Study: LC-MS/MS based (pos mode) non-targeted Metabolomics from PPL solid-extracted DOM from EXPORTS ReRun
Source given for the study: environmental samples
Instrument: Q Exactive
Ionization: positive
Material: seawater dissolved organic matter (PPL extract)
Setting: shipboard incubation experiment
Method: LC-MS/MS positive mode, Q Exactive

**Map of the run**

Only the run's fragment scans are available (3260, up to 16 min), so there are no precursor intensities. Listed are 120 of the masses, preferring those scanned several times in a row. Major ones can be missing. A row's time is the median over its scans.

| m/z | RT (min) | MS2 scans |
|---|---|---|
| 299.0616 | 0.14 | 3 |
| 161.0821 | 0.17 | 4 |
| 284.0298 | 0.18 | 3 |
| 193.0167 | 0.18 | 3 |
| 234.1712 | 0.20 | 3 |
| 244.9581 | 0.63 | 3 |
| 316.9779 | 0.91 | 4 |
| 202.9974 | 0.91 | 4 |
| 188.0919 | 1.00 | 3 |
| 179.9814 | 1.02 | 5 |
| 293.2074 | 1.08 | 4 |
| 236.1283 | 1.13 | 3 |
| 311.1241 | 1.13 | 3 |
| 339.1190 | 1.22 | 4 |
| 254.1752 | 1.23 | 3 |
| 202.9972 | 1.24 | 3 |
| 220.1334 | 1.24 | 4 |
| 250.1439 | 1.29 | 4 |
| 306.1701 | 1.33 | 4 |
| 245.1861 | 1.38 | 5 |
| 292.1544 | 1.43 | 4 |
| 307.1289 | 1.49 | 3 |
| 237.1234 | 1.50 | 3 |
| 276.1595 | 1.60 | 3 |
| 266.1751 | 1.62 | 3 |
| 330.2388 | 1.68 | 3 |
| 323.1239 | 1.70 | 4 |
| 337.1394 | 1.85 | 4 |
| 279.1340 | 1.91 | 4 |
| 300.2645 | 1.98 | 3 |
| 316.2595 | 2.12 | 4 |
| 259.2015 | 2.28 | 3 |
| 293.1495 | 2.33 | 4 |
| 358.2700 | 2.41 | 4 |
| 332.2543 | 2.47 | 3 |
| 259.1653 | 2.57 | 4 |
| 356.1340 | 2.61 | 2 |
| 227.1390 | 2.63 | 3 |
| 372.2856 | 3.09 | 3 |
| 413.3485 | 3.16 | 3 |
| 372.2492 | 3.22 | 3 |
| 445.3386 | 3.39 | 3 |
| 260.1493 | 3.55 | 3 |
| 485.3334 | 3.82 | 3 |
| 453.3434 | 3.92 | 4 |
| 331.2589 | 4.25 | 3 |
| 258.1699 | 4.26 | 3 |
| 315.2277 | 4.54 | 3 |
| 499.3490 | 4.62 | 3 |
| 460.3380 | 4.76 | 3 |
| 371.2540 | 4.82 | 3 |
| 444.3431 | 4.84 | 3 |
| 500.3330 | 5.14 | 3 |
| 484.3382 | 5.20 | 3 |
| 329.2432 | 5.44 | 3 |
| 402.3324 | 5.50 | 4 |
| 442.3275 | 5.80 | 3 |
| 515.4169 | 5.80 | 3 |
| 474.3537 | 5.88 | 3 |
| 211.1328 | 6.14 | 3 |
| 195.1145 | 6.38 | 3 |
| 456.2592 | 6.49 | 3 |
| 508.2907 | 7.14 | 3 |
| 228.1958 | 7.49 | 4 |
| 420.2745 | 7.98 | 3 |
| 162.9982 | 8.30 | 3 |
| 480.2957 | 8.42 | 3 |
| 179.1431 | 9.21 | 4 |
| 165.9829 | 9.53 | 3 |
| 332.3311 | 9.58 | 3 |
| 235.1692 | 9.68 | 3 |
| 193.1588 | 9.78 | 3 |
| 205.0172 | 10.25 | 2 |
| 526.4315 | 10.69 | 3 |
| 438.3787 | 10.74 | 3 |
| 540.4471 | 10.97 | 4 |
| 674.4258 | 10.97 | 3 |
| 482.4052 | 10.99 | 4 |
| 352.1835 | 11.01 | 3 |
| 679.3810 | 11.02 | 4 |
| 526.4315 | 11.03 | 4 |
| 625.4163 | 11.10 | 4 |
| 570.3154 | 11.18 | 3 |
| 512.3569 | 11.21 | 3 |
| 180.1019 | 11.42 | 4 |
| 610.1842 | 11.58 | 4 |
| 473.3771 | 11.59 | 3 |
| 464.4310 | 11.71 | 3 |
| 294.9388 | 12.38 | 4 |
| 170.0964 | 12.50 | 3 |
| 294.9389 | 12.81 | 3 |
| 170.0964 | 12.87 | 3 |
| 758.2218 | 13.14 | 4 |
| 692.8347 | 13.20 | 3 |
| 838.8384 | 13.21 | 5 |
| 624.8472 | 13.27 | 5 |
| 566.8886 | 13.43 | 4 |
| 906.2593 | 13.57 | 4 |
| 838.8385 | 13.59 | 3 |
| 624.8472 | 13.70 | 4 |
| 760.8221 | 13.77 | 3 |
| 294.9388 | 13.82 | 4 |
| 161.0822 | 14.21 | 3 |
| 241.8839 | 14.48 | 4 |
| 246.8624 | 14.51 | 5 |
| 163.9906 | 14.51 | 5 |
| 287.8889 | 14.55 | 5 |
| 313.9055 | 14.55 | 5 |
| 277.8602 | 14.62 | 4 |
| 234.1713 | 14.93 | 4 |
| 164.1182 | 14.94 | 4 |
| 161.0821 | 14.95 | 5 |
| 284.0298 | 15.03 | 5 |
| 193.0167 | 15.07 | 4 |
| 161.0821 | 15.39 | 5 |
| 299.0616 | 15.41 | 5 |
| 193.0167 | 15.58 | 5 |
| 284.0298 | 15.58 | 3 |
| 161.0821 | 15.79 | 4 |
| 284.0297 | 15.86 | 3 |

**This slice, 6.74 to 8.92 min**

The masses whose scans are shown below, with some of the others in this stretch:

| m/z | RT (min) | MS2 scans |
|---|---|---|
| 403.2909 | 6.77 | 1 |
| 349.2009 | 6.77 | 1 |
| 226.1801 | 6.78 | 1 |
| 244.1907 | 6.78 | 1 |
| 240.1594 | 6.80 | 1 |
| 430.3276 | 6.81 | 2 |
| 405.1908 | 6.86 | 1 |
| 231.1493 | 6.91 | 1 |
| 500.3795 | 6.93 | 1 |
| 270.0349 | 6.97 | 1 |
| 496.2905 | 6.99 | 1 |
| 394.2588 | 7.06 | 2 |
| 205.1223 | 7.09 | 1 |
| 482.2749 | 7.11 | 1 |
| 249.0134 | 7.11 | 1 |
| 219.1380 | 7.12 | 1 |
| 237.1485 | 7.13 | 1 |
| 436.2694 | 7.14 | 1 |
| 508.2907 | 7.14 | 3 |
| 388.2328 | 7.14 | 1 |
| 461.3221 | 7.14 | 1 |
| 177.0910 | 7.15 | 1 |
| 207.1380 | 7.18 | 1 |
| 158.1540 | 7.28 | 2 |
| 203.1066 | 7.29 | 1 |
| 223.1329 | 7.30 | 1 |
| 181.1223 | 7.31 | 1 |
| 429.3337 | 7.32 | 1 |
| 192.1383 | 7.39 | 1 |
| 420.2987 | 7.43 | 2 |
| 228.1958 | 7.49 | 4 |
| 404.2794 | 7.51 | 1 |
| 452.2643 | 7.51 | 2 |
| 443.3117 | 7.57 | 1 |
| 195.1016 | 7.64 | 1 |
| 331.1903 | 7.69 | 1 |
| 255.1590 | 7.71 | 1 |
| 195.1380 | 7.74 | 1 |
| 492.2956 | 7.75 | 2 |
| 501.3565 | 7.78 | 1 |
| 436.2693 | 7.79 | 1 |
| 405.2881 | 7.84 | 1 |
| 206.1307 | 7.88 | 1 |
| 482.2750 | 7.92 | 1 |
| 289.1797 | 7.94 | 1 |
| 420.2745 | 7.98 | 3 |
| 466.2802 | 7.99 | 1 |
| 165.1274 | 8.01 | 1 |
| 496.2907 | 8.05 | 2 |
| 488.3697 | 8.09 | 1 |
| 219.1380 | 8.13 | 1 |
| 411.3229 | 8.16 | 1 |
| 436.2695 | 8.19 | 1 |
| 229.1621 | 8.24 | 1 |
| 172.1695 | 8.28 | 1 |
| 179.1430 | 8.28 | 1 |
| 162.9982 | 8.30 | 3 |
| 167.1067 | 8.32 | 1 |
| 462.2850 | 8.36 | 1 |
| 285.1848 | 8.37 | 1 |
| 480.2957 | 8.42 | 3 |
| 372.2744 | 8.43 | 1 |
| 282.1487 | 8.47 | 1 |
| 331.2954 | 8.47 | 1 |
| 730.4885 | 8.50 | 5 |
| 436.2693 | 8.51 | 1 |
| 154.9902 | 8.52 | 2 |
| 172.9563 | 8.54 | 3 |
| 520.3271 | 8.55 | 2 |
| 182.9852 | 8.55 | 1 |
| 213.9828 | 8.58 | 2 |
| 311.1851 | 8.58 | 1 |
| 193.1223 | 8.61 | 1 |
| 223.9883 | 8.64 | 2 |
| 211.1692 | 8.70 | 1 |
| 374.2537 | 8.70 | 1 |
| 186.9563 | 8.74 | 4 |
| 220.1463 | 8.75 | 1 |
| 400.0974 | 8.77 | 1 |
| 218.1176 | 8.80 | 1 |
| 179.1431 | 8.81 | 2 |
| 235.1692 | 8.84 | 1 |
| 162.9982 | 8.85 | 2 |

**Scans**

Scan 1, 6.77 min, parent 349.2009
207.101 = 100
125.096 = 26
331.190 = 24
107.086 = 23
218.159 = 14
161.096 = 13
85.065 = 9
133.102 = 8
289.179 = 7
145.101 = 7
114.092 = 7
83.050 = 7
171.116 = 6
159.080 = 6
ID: Composition C20H29O5+; not identified further.
Fragment ions:
  83.050 C5H7O+
  85.065 C5H9O+
  107.086 C8H11+
  125.096 C8H13O+
  133.102 C10H13+
  145.101 C11H13+
  159.080 C11H11O+
  161.096 C11H13O+
  207.101 C12H15O3+

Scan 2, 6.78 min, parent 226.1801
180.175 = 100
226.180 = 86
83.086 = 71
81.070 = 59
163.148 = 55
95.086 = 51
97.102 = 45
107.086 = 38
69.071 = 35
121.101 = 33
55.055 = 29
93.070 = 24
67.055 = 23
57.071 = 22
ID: Composition C13H24NO2+; not identified further.
Fragment ions:
  55.055 C4H7+
  57.071 C4H9+
  67.055 C5H7+
  69.071 C5H9+
  81.070 C6H9+
  83.086 C6H11+
  93.070 C7H9+
  95.086 C7H11+
  97.102 C7H13+
  107.086 C8H11+
  121.101 C9H13+
  163.148 C12H19+ (CH5NO2 lost)
  180.175 C12H22N+ (CH2O2 lost)
  226.180 precursor
Chance of each structure:
  13-amino-13-oxotridecanoic acid, NC(=O)CCCCCCCCCCCC(=O)O as [M+H-H2O]+ (in silico): 0.09
  azacyclotetradecane-2,14-dione, O=C1CCCCCCCCCCCC(=O)N1 as [M+H]+: 0.03
  12-(methylamino)-12-oxododecanoic acid, CNC(=O)CCCCCCCCCCC(=O)O as [M+H-H2O]+: 0.03
  other: 0.85

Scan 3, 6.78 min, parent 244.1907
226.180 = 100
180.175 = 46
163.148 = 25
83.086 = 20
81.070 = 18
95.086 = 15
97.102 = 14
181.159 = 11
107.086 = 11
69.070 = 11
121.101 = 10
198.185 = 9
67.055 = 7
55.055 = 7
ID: C13H26NO3+; most likely C13H25NO3 as [M+H]+. No structure assigned. Class: Fatty Acyls.
Fragment ions:
  55.055 C4H7+
  67.055 C5H7+
  69.070 C5H9+
  81.070 C6H9+
  83.086 C6H11+
  95.086 C7H11+
  97.102 C7H13+
  107.086 C8H11+
  121.101 C9H13+
  163.148 C12H19+
  180.175 C12H22N+ (CH2O2 + H2O lost)
  181.159 C12H21O+ (CH5NO2 lost)
  198.185 C12H24NO+ (CH2O2 lost)
  226.180 C13H24NO2+ (H2O lost)
Chance of each structure for C13H25NO3 [M+H]+:
  13-amino-13-oxotridecanoic acid, NC(=O)CCCCCCCCCCCC(=O)O (in silico): 0.21
  other: 0.79

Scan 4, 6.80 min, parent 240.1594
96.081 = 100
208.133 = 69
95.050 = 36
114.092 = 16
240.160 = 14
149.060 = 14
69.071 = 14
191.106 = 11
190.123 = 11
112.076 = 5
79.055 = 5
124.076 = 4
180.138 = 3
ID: Composition C13H22NO3+; not identified further.
Fragment ions:
  69.071 C5H9+
  79.055 C6H7+
  95.050 C6H7O+
  96.081 C6H10N+
  112.076 C6H10NO+
  114.092 C6H12NO+
  190.123 C12H16NO+
  191.106 C12H15O2+
  208.133 C12H18NO2+ (CH4O lost)
  240.160 precursor

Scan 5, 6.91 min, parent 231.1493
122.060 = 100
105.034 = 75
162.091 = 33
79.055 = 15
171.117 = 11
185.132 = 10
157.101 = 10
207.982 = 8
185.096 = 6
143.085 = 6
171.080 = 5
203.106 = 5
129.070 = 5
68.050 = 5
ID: C14H19N2O+; most likely C14H18N2O as [M+H]+. No structure assigned. Class: Benzene and substituted derivatives.
Fragment ions:
  68.050 C4H6N+
  79.055 C6H7+
  105.034 C7H5O+
  122.060 C7H8NO+
  129.070 C10H9+
  143.085 C11H11+ (C3H8N2O lost)
  157.101 C12H13+ (C2H6N2O lost)
  162.091 C10H12NO+ (C4H7N lost)
  171.080 C12H11O+ (C2H8N2 lost)
  171.117 C13H15+ (CH4N2O lost)

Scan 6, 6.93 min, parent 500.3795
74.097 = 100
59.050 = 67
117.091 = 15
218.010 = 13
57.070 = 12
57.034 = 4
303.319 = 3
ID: Composition C24H54NO9+; not identified further. Class: Organooxygen compounds.
Fragment ions:
  57.034 C3H5O+
  57.070 C4H9+
  59.050 C3H7O+
  117.091 C6H13O2+

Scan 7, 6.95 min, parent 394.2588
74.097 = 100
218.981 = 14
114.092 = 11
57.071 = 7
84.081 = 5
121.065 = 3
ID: Composition C22H36NO5+; not identified further.
Fragment ions:
  57.071 C4H9+
  74.097 C4H12N+
  84.081 C5H10N+
  114.092 C6H12NO+

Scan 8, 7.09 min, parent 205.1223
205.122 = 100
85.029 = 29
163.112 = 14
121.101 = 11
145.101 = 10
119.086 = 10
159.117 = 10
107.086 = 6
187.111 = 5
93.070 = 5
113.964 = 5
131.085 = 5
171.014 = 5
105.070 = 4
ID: Composition C13H17O2+; not identified further.
Fragment ions:
  85.029 C4H5O2+
  93.070 C7H9+
  105.070 C8H9+
  107.086 C8H11+ (C5H6O2 lost)
  119.086 C9H11+ (C4H6O2 lost)
  121.101 C9H13+ (C4H4O2 lost)
  131.085 C10H11+ (C3H6O2 lost)
  145.101 C11H13+ (C2H4O2 lost)
  159.117 C12H15+ (CH2O2 lost)
  163.112 C11H15O+ (C2H2O lost)
  205.122 precursor

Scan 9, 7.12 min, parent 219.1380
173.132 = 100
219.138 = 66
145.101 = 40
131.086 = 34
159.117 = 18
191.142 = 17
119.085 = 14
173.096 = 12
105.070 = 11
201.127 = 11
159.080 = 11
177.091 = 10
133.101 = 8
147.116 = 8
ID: Composition C14H19O2+; not identified further.
Fragment ions:
  105.070 C8H9+
  119.085 C9H11+
  131.086 C10H11+ (C4H8O2 lost)
  133.101 C10H13+ (C4H6O2 lost)
  145.101 C11H13+ (C3H6O2 lost)
  159.080 C11H11O+ (C3H8O lost)
  159.117 C12H15+ (C2H4O2 lost)
  173.096 C12H13O+ (C2H6O lost)
  173.132 C13H17+ (CH2O2 lost)
  177.091 C11H13O2+ (C3H6 lost)
  219.138 precursor

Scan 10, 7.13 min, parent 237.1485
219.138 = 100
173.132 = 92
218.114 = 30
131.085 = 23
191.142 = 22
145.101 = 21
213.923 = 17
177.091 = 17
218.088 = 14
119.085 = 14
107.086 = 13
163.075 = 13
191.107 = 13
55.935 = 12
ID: C14H21O3+; most likely C14H20O3 as [M+H]+. No structure assigned.
Fragment ions:
  107.086 C8H11+
  119.085 C9H11+
  131.085 C10H11+
  145.101 C11H13+ (C3H8O3 lost)
  163.075 C10H11O2+ (C4H10O lost)
  173.132 C13H17+ (CH2O2 + H2O lost)
  177.091 C11H13O2+ (C3H8O lost)
  191.107 C12H15O2+ (C2H6O lost)
  219.138 C14H19O2+ (H2O lost)

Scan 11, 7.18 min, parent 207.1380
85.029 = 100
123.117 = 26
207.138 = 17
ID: Composition C13H19O2+; not identified further.
Fragment ions:
  85.029 C4H5O2+
  123.117 C9H15+ (C4H4O2 lost)
  207.138 precursor

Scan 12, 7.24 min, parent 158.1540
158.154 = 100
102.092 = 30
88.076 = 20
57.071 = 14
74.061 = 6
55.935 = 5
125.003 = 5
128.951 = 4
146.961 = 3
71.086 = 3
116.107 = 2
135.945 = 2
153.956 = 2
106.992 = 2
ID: C9H20NO+; most likely C9H19NO as [M+H]+. No structure assigned.
Fragment ions:
  57.071 C4H9+
  71.086 C5H11+ (C4H9NO lost)
  74.061 C3H8NO+ (C6H12 lost)
  88.076 C4H10NO+ (C5H10 lost)
  102.092 C5H12NO+ (C4H8 lost)
  116.107 C6H14NO+ (C3H6 lost)
  158.154 precursor

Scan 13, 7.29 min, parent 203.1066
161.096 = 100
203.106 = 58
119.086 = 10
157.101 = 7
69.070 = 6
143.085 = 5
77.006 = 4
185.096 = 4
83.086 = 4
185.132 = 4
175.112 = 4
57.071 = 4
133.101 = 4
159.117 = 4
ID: Composition C13H15O2+; not identified further.
Fragment ions:
  69.070 C5H9+
  83.086 C6H11+
  119.086 C9H11+ (C4H4O2 lost)
  143.085 C11H11+ (C2H4O2 lost)
  157.101 C12H13+ (CH2O2 lost)
  161.096 C11H13O+ (C2H2O lost)
  185.096 C13H13O+ (H2O lost)
  203.106 precursor

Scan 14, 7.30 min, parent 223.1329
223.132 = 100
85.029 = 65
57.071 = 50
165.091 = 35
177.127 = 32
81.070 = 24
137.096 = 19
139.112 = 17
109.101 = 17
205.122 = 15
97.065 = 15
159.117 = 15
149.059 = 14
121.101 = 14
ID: Composition C13H19O3+; not identified further.
Fragment ions:
  57.071 C4H9+
  81.070 C6H9+
  85.029 C4H5O2+
  97.065 C6H9O+
  109.101 C8H13+
  121.101 C9H13+
  137.096 C9H13O+ (C4H6O2 lost)
  139.112 C9H15O+ (C4H4O2 lost)
  149.059 C9H9O2+ (C4H10O lost)
  159.117 C12H15+ (CH2O2 + H2O lost)
  165.091 C10H13O2+ (C3H6O lost)
  177.127 C12H17O+ (CH2O2 lost)
  205.122 C13H17O2+ (H2O lost)
  223.132 precursor

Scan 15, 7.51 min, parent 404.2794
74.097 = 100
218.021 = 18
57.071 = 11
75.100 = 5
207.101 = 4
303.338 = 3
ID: Tentative composition C24H38NO4+. Another ion of the same compound would help confirm this.
Fragment ions:
  57.071 C4H9+
  74.097 C4H12N+

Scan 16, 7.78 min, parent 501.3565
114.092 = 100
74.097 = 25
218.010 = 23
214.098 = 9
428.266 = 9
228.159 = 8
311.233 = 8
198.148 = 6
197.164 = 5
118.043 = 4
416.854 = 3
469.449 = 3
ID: Small ions: 114.092 C6H12NO+, 74.097 C4H12N+.

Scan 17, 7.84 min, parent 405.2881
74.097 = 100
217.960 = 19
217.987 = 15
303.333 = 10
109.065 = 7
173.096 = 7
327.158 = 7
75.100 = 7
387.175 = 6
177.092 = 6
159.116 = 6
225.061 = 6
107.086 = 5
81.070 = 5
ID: Small ions: 109.065 C7H9O+, 107.086 C8H11+, 74.097 C4H12N+.

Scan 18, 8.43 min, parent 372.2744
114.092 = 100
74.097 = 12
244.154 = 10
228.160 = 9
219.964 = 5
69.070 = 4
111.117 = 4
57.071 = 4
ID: Composition C20H38NO5+; not identified further. Class: Fatty Acyls.
Fragment ions:
  74.097 C4H12N+
  114.092 C6H12NO+
  228.160 C12H22NO3+

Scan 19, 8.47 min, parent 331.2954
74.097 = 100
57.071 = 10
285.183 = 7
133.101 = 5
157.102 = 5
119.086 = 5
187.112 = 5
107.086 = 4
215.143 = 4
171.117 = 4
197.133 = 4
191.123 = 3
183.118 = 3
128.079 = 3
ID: Composition C18H39N2O3+; not identified further. Another ion of the same compound would help confirm this.
Fragment ions:
  57.071 C4H9+
  74.097 C4H12N+
  107.086 C8H11+
  119.086 C9H11+
  133.101 C10H13+
  157.102 C12H13+

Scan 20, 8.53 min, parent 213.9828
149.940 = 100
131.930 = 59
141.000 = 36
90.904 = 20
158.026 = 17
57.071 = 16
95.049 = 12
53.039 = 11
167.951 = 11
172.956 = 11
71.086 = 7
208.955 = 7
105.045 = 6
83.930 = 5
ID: Reads as inorganic or metal-containing ion. A better scan would help confirm this.

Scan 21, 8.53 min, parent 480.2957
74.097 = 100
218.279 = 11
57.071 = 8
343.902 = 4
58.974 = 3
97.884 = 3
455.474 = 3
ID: Tentative composition C26H42NO7+. A better scan would help confirm this.
Fragment ions:
  57.071 C4H9+
  74.097 C4H12N+

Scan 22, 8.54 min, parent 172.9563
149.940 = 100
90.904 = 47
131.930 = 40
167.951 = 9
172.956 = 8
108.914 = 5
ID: Reads as inorganic or metal-containing ion.

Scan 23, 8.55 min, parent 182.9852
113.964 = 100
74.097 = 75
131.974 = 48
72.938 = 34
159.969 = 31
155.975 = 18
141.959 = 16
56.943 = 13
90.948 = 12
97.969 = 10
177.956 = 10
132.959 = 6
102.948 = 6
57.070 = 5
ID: Reads as inorganic or metal-containing ion.

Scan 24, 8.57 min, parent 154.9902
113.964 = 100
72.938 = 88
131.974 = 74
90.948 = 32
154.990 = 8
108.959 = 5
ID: Reads as inorganic or metal-containing ion.

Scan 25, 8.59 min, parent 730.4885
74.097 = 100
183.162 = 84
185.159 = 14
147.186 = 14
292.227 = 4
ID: Formula candidates: C42H68NO9+ 0.58. The first would be C42H67NO9 as [M+H]+. If C42H68NO9+: peaks explained: 292.227 C18H30NO2+, 74.097 C4H12N+.

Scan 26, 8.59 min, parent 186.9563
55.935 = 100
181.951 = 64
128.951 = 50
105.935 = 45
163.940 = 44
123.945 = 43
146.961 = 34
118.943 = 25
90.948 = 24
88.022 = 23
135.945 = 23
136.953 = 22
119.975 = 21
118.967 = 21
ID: Reads as inorganic or metal-containing ion.

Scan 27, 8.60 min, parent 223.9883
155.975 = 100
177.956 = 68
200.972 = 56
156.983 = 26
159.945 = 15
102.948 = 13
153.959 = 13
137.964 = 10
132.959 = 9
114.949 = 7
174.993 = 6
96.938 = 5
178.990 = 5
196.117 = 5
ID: Reads as inorganic or metal-containing ion.

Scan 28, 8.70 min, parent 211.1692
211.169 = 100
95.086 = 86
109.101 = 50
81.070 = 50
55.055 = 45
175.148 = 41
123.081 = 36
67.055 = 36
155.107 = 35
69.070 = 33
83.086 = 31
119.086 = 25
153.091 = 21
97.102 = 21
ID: Likely the lipid FA 13:1;O (C13H24O3, [M+H-H2O]+).
Fragment ions:
  55.055 C4H7+
  67.055 C5H7+
  69.070 C5H9+
  81.070 C6H9+
  83.086 C6H11+
  95.086 C7H11+
  97.102 C7H13+
  109.101 C8H13+
  123.081 C8H11O+ (C5H12O lost)
  153.091 C9H13O2+ (C4H10 lost)
  155.107 C9H15O2+ (C4H8 lost)
  175.148 C13H19+ (2 H2O lost)
  211.169 precursor

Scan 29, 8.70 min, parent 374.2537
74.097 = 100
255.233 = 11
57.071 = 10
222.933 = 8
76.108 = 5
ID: Tentative composition C19H36NO6+.
Fragment ions:
  57.071 C4H9+
  74.097 C4H12N+
  255.233 C16H31O2+

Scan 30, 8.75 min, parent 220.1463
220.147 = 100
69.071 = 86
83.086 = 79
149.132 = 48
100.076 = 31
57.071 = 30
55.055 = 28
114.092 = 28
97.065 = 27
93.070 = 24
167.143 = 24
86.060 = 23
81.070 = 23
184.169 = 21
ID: Precursor loses HCl to 184.169. Small ions: 167.143 C11H19O+, 149.132 C11H17+, 114.092 C6H12NO+, 100.076 C5H10NO+, 97.065 C6H9O+, 93.070 C7H9+, 86.060 C4H8NO+, 83.086 C6H11+, 81.070 C6H9+, 69.071 C5H9+.

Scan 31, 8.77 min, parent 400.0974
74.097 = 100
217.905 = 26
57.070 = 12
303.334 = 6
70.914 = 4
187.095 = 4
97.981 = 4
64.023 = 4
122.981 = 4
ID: Small ions: 74.097 C4H12N+, 57.070 C4H9+.

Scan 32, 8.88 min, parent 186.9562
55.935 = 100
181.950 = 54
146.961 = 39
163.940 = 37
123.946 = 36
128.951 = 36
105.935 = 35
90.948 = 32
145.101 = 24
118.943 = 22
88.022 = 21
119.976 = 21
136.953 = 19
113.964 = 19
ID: Reads as inorganic or metal-containing ion.

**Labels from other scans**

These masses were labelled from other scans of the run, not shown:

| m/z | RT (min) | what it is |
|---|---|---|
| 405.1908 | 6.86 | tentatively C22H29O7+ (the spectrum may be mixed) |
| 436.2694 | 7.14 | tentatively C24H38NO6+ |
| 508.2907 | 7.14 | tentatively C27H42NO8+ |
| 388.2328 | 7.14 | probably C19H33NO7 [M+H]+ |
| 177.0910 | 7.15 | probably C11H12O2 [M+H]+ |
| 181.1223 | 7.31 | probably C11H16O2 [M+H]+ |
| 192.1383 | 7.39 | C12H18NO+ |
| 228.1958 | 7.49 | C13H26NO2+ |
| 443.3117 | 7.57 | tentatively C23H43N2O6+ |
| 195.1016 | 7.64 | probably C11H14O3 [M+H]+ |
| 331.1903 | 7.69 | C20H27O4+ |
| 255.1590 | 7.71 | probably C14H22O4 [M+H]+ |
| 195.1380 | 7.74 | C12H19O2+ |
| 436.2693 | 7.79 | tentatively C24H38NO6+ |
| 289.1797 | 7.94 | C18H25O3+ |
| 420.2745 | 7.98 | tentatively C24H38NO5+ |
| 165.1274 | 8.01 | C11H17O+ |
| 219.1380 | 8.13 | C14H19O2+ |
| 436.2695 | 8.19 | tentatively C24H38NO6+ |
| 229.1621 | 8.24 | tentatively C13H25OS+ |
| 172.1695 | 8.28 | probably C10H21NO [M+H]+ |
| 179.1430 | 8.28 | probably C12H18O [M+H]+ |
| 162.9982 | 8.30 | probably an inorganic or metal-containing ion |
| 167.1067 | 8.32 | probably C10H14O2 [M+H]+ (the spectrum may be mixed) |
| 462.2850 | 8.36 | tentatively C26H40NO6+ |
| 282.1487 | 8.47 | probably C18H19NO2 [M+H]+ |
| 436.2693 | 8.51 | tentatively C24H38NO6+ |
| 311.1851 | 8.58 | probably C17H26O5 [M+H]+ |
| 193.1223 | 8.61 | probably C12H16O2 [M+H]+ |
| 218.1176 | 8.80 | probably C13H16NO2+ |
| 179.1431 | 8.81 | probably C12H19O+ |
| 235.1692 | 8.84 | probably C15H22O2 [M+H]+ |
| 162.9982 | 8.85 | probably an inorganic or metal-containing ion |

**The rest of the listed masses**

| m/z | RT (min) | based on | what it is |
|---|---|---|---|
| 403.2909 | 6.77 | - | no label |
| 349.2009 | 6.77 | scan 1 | C20H29O5+ |
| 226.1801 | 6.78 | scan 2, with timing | probably [M+H-H2O]+ of the molecule that gives 244.1907 (C13H25NO3) |
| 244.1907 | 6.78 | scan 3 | probably C13H25NO3 [M+H]+ |
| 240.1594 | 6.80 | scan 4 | C13H22NO3+ |
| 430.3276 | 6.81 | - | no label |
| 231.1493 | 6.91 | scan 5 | probably C14H18N2O [M+H]+ |
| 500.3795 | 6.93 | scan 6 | C24H54NO9+ |
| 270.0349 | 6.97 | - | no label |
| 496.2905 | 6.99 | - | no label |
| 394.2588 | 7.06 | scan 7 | C22H36NO5+ |
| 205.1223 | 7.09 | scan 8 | C13H17O2+ |
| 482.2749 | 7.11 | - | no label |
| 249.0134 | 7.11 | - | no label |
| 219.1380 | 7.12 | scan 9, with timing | probably [M+H-H2O]+ of the molecule that gives 237.1485 (C14H20O3) |
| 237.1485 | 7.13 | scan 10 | probably C14H20O3 [M+H]+ |
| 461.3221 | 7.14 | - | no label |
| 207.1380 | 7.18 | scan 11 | C13H19O2+ |
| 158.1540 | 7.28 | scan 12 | probably C9H19NO [M+H]+ |
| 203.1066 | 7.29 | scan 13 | C13H15O2+ |
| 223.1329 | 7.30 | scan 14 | C13H19O3+ |
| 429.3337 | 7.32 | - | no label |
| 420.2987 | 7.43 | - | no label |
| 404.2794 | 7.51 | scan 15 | tentatively C24H38NO4+ |
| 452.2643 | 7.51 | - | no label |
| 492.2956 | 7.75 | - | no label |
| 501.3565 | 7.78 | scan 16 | no label |
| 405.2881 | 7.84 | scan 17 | no label |
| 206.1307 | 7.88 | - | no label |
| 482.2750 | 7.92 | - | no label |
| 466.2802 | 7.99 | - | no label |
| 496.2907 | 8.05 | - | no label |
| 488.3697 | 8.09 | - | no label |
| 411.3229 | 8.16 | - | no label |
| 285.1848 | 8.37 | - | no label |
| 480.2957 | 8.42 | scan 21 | tentatively C26H42NO7+ |
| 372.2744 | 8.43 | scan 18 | C20H38NO5+ |
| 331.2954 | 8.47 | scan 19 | probably C18H39N2O3+ |
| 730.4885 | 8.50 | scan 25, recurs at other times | no label (perhaps background, or a peak's tail) |
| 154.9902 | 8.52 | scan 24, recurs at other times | probably an inorganic or metal-containing ion (perhaps background, or a peak's tail) |
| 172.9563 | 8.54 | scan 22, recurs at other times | probably an inorganic or metal-containing ion (perhaps background, or a peak's tail) |
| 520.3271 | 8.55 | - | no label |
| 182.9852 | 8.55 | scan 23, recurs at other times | probably an inorganic or metal-containing ion (perhaps background, or a peak's tail) |
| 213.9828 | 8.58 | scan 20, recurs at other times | probably an inorganic or metal-containing ion (perhaps background, or a peak's tail) |
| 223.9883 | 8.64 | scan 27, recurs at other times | probably an inorganic or metal-containing ion (perhaps background, or a peak's tail) |
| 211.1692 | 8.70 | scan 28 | likely FA 13:1;O, C13H24O3 [M+H-H2O]+ |
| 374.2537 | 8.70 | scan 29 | tentatively C19H36NO6+ |
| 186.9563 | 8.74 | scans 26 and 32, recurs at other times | probably an inorganic or metal-containing ion (perhaps background, or a peak's tail) |
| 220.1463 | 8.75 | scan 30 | no label |
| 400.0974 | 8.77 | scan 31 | no label |

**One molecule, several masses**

- At 6.78 min, 2 masses probably come from one molecule, C13H25NO3: 244.1907 [M+H]+ and 226.1801 [M+H-H2O]+.
- At 7.13 min, 2 masses probably come from one molecule, C14H20O3: 237.1485 [M+H]+ and 219.1380 [M+H-H2O]+.